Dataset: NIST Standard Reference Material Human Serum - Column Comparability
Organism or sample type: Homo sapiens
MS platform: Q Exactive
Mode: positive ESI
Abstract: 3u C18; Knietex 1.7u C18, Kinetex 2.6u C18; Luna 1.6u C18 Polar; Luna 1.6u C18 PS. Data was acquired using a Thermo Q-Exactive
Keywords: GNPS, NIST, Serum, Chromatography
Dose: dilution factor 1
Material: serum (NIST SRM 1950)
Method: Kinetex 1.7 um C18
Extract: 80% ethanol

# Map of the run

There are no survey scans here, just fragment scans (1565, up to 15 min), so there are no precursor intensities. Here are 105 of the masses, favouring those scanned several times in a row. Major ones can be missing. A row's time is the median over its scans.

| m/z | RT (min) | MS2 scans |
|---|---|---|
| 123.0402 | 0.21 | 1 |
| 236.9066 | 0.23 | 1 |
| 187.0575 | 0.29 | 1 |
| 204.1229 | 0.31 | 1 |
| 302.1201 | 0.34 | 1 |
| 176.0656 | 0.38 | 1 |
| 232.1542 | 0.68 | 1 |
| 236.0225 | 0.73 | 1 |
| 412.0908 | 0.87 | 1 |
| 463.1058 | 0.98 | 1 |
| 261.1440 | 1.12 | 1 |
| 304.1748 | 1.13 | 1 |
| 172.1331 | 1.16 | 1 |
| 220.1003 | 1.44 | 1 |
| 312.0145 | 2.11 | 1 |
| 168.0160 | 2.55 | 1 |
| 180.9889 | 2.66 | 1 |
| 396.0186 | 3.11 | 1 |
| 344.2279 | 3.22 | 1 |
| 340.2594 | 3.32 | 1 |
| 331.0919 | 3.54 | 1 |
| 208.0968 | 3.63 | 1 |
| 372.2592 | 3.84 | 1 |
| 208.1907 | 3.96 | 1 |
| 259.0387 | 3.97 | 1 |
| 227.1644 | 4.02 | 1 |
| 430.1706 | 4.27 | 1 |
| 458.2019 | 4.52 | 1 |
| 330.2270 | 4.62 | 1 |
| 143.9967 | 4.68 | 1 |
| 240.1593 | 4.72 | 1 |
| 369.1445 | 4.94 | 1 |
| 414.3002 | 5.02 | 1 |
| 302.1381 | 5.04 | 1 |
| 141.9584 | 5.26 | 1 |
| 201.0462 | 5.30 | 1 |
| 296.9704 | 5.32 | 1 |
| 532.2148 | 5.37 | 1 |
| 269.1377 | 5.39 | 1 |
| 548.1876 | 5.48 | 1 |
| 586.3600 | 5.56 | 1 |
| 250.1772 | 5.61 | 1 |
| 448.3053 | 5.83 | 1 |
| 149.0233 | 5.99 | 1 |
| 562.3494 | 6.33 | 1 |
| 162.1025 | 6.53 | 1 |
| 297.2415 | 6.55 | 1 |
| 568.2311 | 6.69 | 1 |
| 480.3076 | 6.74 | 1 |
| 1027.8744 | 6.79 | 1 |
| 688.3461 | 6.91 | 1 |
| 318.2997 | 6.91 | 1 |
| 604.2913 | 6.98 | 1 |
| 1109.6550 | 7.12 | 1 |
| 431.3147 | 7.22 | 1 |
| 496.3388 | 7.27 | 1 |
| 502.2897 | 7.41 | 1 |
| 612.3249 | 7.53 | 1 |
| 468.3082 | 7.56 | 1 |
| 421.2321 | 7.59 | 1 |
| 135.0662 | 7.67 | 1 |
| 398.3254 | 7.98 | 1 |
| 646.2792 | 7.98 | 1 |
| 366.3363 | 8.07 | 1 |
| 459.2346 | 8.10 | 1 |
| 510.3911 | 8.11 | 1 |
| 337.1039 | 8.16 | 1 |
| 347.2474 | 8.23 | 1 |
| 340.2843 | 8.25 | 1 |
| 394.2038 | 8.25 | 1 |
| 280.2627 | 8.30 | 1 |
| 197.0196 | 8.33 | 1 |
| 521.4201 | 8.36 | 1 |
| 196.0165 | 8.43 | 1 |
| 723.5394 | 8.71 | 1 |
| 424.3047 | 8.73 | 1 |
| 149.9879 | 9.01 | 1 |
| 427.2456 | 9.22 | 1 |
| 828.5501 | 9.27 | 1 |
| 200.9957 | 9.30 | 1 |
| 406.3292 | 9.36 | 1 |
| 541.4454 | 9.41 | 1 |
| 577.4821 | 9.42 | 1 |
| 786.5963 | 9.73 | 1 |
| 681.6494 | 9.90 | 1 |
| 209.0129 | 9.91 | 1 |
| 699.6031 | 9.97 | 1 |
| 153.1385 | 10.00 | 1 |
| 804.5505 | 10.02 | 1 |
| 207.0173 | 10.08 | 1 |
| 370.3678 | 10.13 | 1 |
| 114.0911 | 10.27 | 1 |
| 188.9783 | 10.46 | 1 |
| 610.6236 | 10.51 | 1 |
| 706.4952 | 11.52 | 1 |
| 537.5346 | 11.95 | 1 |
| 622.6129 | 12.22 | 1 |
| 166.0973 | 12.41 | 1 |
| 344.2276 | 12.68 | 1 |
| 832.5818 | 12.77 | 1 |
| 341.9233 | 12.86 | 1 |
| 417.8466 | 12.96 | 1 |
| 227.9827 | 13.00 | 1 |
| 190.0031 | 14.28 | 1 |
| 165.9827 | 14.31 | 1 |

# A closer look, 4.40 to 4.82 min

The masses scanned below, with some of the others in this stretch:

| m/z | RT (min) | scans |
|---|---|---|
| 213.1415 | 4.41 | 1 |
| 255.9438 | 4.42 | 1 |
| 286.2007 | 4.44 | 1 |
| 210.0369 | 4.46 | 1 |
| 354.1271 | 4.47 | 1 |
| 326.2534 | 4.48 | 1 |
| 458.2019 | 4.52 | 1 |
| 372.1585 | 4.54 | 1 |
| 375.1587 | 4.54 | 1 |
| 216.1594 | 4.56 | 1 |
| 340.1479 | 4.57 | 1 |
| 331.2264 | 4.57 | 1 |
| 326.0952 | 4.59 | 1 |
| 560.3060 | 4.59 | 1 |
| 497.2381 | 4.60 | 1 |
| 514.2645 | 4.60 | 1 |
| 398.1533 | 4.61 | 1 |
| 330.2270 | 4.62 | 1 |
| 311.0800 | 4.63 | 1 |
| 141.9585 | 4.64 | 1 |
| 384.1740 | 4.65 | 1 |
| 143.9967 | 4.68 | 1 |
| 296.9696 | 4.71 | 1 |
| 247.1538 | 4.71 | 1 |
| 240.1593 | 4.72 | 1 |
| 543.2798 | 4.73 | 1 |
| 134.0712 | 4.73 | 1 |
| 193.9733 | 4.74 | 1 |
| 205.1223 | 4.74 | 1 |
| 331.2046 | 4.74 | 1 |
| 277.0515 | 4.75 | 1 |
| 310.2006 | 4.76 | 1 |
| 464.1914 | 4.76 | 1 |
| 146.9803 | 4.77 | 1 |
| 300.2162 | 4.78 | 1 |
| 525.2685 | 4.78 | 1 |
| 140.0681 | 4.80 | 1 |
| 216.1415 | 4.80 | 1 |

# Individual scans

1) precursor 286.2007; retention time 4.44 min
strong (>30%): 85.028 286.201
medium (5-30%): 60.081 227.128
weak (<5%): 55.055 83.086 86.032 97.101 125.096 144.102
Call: Composition C15H28NO4+; not identified further. Class: Fatty Acyls.
Peak assignments: 60.081 C3H10N+; 85.028 C4H5O2+; 97.101 C7H13+ (loss of C8H15NO4); 227.128 C12H19O4+ (loss of C3H9N); 286.201 C15H28NO4+ (precursor)

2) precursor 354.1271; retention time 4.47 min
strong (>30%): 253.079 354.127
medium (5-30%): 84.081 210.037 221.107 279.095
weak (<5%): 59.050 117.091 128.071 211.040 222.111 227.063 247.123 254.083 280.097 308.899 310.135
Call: Likely formula C19H19N3O2S ([M+H]+, ion C19H20N3O2S+). Class: Benzothiazepines.
Possible structures for C19H19N3O2S [M+H]+ (probability): O=C(O)CN1CCN(C2=Nc3ccccc3Sc3ccccc32)CC1 (in silico), p=20%; none of these, p=80%
Peak assignments: 84.081 C5H10N+; 210.037 C13H8NS+ (loss of C6H12N2O2); 221.107 C15H13N2+ (loss of C4H7NO2S); 253.079 C15H13N2S+ (loss of C4H7NO2); 279.095 C17H15N2S+ (loss of C2H5NO2); 354.127 C19H20N3O2S+ (precursor)

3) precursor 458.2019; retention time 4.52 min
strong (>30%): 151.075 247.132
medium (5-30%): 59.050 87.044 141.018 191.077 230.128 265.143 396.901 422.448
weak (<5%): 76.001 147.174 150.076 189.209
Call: Likely formula C21H28O10 ([M+NH4]+, ion C21H32NO10+). Class: Organooxygen compounds.
Possible structures for C21H28O10 [M+NH4]+ (probability): gamma-CEHC glucuronide, Cc1c(OC2OC(C(=O)O)C(O)C(O)C2O)cc2c(c1C)OC(C)(CCC(=O)O)CC2, p=36%; Cc1c(O)cc2c(c1C)OC(C)(CCC(=O)OC1OC(C(=O)O)C(O)C(O)C1O)CC2 (in silico), p=4%; none of these, p=60%
Peak assignments: 59.050 C3H7O+; 87.044 C4H7O2+; 141.018 C6H5O4+; 150.076 C5H12NO4+; 151.075 C9H11O2+; 247.132 C15H19O3+; 265.143 C15H21O4+ (loss of C6H11NO6)

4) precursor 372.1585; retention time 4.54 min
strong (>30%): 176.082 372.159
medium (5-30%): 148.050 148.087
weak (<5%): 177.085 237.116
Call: [M+H]+ of C19H22ClN5O: Trazodone, O=c1n(CCCN2CCN(c3cccc(Cl)c3)CC2)nc2ccccn12. Class: Diazinanes.
Possible structures for C19H22ClN5O [M+H]+ (probability): Trazodone, O=c1n(CCCN2CCN(c3cccc(Cl)c3)CC2)nc2ccccn12, p=100%; none of these, p=0%
Peak assignments: 148.050 C7H6N3O+; 148.087 C8H10N3+; 176.082 C9H10N3O+ (loss of C10H13ClN2); 372.159 C19H23ClN5O+ (precursor)

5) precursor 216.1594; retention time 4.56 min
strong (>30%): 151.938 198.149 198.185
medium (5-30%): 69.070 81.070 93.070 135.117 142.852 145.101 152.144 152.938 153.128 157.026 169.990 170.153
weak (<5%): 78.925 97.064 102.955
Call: Likely formula C11H21NO3 ([M+H]+, ion C11H22NO3+).
Peak assignments: 69.070 C5H9+ (loss of C6H13NO3); 81.070 C6H9+ (loss of C5H13NO3); 93.070 C7H9+; 97.064 C6H9O+ (loss of C5H13NO2); 135.117 C10H15+; 145.101 C11H13+; 152.144 C10H18N+ (loss of CH2O2 + H2O); 153.128 C10H17O+ (loss of CH5NO2); 170.153 C10H20NO+ (loss of CH2O2); 198.149 C11H20NO2+ (loss of H2O)

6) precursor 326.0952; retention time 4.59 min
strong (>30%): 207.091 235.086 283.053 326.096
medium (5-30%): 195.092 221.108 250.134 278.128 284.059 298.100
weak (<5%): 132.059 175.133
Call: Ion formula probably C17H16N3O2S+.
Peak assignments: 195.092 C13H11N2+ (loss of C4H5NO2S); 207.091 C14H11N2+ (loss of C3H5NO2S); 221.108 C15H13N2+ (loss of C2H3NO2S); 235.086 C15H11N2O+ (loss of C2H5NOS); 250.134 C16H16N3+ (loss of CO2S); 278.128 C17H16N3O+ (loss of OS); 283.053 C15H11N2O2S+ (loss of C2H5N); 298.100 C16H16N3OS+ (loss of CO); 326.096 C17H16N3O2S+ (precursor)

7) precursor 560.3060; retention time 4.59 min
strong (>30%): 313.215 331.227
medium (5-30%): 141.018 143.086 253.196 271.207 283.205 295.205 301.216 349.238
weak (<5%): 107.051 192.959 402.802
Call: Likely formula C27H42O11 ([M+NH4]+, ion C27H46NO11+). Class: Steroids and steroid derivatives.
Possible structures for C27H42O11 [M+NH4]+ (probability): Cortolone-3-glucuronide, CC12CC(OC3OC(C(=O)O)C(O)C(O)C3O)CCC1CCC1C2C(=O)CC2(C)C1CCC2(O)C(O)CO, p=44%; CC12CCC(OC3OC(C(=O)O)C(O)C(O)C3O)CC1CCC1C2C(=O)CC2(C)C1CCC2(O)C(O)CO, p=18%; none of these, p=38%
Peak assignments: 141.018 C6H5O4+; 143.086 C11H11+; 253.196 C19H25+; 271.207 C19H27O+; 283.205 C20H27O+; 295.205 C21H27O+; 301.216 C20H29O2+; 331.227 C21H31O3+; 349.238 C21H33O4+

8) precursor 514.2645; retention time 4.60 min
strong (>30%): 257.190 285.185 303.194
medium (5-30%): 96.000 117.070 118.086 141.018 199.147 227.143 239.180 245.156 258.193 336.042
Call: Composition C25H40NO10+; not identified further. Another ion of the same compound would help confirm this.
Peak assignments: 117.070 C9H9+; 141.018 C6H5O4+; 199.147 C15H19+; 227.143 C16H19O+; 239.180 C18H23+; 257.190 C18H25O+; 285.185 C19H25O2+; 303.194 C19H27O3+

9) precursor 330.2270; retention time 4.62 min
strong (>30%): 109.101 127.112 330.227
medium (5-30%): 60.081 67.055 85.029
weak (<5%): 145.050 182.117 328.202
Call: Composition C17H32NO5+; not identified further.
Peak assignments: 60.081 C3H10N+; 67.055 C5H7+; 85.029 C4H5O2+; 109.101 C8H13+; 127.112 C8H15O+; 145.050 C6H9O4+ (loss of C11H23NO); 182.117 C10H16NO2+ (loss of C7H16O3); 330.227 C17H32NO5+ (precursor)

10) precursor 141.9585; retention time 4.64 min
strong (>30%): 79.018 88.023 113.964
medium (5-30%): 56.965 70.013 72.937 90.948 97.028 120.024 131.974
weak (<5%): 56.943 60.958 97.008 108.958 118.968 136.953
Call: Reads as inorganic or metal-containing ion.

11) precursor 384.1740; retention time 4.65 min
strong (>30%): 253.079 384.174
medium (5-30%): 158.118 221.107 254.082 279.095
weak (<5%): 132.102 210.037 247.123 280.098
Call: Putatively Quetiapine (C21H25N3O2S, [M+H]+): OCCOCCN1CCN(C2=Nc3ccccc3Sc3ccccc32)CC1. Compound class: Organoheterocyclic compounds > Benzothiazepines.
Peak assignments: 158.118 C8H16NO2+; 210.037 C13H8NS+ (loss of C8H18N2O2); 221.107 C15H13N2+ (loss of C6H13NO2S); 247.123 C17H15N2+ (loss of C4H11NO2S); 253.079 C15H13N2S+ (loss of C6H13NO2); 279.095 C17H15N2S+ (loss of C4H11NO2); 384.174 C21H26N3O2S+ (precursor)

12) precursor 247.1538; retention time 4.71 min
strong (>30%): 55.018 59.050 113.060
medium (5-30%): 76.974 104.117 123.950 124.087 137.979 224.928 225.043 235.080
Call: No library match. Tentative formulas, best first: C12H23O5+ 0.70. The first would be C12H22O5 as [M+H]+. Assuming C12H23O5+: assigned ions: 113.060 C6H9O2+, 59.050 C3H7O+, 55.018 C3H3O+.

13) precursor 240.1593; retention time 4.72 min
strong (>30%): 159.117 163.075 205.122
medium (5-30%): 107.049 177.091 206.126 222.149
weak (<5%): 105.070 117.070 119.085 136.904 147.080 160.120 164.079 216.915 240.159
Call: [M+NH4]+ of C13H18O3, probably 2-Hydroxyibuprofen, CC(C(=O)O)c1ccc(CC(C)(C)O)cc1. Class: Phenylpropanoic acids.
Possible structures for C13H18O3 [M+NH4]+ (probability): 2-Hydroxyibuprofen, CC(C(=O)O)c1ccc(CC(C)(C)O)cc1, p=82%; none of these, p=18%
Peak assignments: 107.049 C7H7O+ (loss of C6H15NO2); 117.070 C9H9+; 159.117 C12H15+; 163.075 C10H11O2+; 177.091 C11H13O2+; 205.122 C13H17O2+ (loss of H2O + NH3); 222.149 C13H20NO2+ (loss of H2O); 240.159 C13H22NO3+ (precursor)

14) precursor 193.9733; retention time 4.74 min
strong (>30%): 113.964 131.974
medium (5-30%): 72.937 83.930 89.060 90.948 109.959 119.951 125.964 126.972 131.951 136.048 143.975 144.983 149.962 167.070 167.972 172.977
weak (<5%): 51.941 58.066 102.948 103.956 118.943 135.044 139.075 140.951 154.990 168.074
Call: Reads as inorganic or metal-containing ion.

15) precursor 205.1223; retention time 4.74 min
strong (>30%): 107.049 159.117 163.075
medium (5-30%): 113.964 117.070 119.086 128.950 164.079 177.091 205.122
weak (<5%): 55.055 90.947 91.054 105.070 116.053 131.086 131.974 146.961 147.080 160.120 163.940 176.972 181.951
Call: Elutes with scan 13, and together they fit one molecule, C13H18O3, as [M+NH4]+ there and [M+H-H2O]+ here. So this ion is probably C13H17O2+.
Peak assignments: 91.054 C7H7+ (loss of C6H10O2); 105.070 C8H9+ (loss of C5H8O2); 107.049 C7H7O+ (loss of C6H10O); 117.070 C9H9+ (loss of C4H8O2); 119.086 C9H11+ (loss of C4H6O2); 131.086 C10H11+ (loss of C3H6O2); 159.117 C12H15+ (loss of CH2O2); 163.075 C10H11O2+ (loss of C3H6); 177.091 C11H13O2+ (loss of C2H4); 205.122 C13H17O2+ (precursor)

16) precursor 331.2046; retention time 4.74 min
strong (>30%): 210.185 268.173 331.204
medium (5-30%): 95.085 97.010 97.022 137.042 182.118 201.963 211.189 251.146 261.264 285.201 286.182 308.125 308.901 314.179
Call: Composition C16H31N2O3S+; not identified further. Class: Carboxylic acids and derivatives.
Peak assignments: 95.085 C7H11+; 97.010 C5H5S+; 137.042 C8H9S+; 182.118 C10H16NO2+ (loss of C6H15NOS); 210.185 C13H24NO+ (loss of C3H7NO2S); 251.146 C15H23OS+; 268.173 C15H26NOS+ (loss of CH5NO2); 314.179 C16H28NO3S+ (loss of NH3); 331.204 C16H31N2O3S+ (precursor)

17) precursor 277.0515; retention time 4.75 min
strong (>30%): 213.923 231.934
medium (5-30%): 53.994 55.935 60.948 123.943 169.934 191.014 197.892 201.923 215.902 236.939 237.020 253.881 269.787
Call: Reads as inorganic or metal-containing ion.

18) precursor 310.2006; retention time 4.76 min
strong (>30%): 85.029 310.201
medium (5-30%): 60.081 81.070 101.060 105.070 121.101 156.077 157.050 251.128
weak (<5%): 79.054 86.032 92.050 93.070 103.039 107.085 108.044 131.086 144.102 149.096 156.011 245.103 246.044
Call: [M+H]+ of CAR 10:3, C17H27NO4 (rule-based lipid annotation).
Peak assignments: 60.081 C3H10N+; 81.070 C6H9+; 85.029 C4H5O2+; 93.070 C7H9+; 101.060 C5H9O2+; 105.070 C8H9+; 121.101 C9H13+ (loss of C8H15NO4); 131.086 C10H11+ (loss of C7H17NO4); 149.096 C10H13O+ (loss of C7H15NO3); 157.050 C7H9O4+ (loss of C10H19N); 251.128 C14H19O4+ (loss of C3H9N); 310.201 C17H28NO4+ (precursor)

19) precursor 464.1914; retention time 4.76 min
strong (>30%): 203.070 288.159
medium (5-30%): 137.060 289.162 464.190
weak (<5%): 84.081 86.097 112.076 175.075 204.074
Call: Likely formula C23H29NO9 ([M+H]+, ion C23H30NO9+). Class: Organooxygen compounds.
Possible structures for C23H29NO9 [M+H]+ (probability): COc1cc(C=CC=CC(=O)N2CCCCC2)ccc1OC1OC(C(=O)O)C(O)C(O)C1O (in silico), p=21%; COc1ccc(C=CC=CC(=O)N2CCCCC2)cc1OC1OC(C(=O)O)C(O)C(O)C1O (in silico), p=3%; none of these, p=76%
Peak assignments: 137.060 C8H9O2+; 203.070 C12H11O3+; 288.159 C17H22NO3+ (loss of C6H8O6); 464.190 C23H30NO9+ (precursor)

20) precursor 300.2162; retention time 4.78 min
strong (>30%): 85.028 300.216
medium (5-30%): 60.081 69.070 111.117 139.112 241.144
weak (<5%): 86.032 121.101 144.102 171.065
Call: Level 3: CAR 9:1 | C16H29NO4 | [M+H]+.
Peak assignments: 60.081 C3H10N+; 69.070 C5H9+; 85.028 C4H5O2+; 111.117 C8H15+ (loss of C8H15NO4); 139.112 C9H15O+ (loss of C7H15NO3); 241.144 C13H21O4+ (loss of C3H9N); 300.216 C16H30NO4+ (precursor)

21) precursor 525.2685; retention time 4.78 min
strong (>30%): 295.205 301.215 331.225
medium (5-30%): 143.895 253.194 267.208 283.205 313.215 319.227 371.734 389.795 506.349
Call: Ion formula probably C27H41O10+.
Possible structures for C27H40O10 [M+H]+ (probability): CC12CCC(=O)CC1CCC1C2CCC2(C)C1CCC2(O)C(=O)COC1OC(C(=O)O)C(O)C(O)C1O (in silico), p=13%; none of these, p=87%
Peak assignments: 253.194 C19H25+; 283.205 C20H27O+; 295.205 C21H27O+; 301.215 C20H29O2+; 313.215 C21H29O2+; 319.227 C20H31O3+

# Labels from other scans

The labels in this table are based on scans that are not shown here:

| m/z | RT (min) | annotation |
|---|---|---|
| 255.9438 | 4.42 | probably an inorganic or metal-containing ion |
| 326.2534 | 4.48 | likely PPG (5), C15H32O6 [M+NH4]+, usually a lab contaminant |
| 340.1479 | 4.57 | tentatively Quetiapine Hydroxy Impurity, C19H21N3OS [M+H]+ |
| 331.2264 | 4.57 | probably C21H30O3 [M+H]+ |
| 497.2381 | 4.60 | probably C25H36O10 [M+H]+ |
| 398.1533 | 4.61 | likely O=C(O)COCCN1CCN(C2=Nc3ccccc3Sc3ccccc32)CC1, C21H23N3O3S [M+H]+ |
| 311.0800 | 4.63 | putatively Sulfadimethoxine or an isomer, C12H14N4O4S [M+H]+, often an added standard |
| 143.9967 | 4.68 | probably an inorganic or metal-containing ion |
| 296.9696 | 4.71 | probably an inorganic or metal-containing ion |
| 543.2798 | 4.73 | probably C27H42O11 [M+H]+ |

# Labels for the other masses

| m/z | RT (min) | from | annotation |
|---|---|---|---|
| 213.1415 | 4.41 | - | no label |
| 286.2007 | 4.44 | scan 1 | C15H28NO4+ |
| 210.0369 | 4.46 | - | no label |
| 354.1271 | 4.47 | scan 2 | probably C19H19N3O2S [M+H]+ |
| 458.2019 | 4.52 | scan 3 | probably C21H28O10 [M+NH4]+ |
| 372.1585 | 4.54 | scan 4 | Trazodone, C19H22ClN5O [M+H]+ |
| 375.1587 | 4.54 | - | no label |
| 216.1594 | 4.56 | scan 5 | probably C11H21NO3 [M+H]+ |
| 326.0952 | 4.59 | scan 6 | tentatively C17H16N3O2S+ |
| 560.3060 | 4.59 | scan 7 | probably C27H42O11 [M+NH4]+ |
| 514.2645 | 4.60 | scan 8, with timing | probably [M+NH4]+ of the molecule that gives 497.2381 (C25H36O10) |
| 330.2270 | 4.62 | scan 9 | C17H32NO5+ |
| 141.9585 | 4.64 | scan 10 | probably an inorganic or metal-containing ion |
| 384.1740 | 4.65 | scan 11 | putatively Quetiapine, C21H25N3O2S [M+H]+ |
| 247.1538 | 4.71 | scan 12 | no label |
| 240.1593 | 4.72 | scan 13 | likely 2-Hydroxyibuprofen, C13H18O3 [M+NH4]+ |
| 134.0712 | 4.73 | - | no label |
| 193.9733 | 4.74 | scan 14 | probably an inorganic or metal-containing ion |
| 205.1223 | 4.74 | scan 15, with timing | probably [M+H-H2O]+ of the molecule that gives 240.1593 (likely 2-Hydroxyibuprofen) |
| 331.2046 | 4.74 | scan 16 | C16H31N2O3S+ |
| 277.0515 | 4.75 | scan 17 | probably an inorganic or metal-containing ion |
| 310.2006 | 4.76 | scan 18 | CAR 10:3, C17H27NO4 [M+H]+ |
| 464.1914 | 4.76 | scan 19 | probably C23H29NO9 [M+H]+ |
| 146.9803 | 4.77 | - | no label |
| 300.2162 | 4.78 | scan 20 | CAR 9:1, C16H29NO4 [M+H]+ |
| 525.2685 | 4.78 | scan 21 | tentatively C27H41O10+ |
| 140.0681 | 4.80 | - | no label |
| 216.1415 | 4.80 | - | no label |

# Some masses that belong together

- At 4.60 min, 2 masses probably come from one molecule, C25H36O10: 497.2381 [M+H]+ and 514.2645 [M+NH4]+.
- At 4.72 min, 2 masses probably come from one molecule, likely 2-Hydroxyibuprofen (C13H18O3): 240.1593 [M+NH4]+ and 205.1223 [M+H-H2O]+.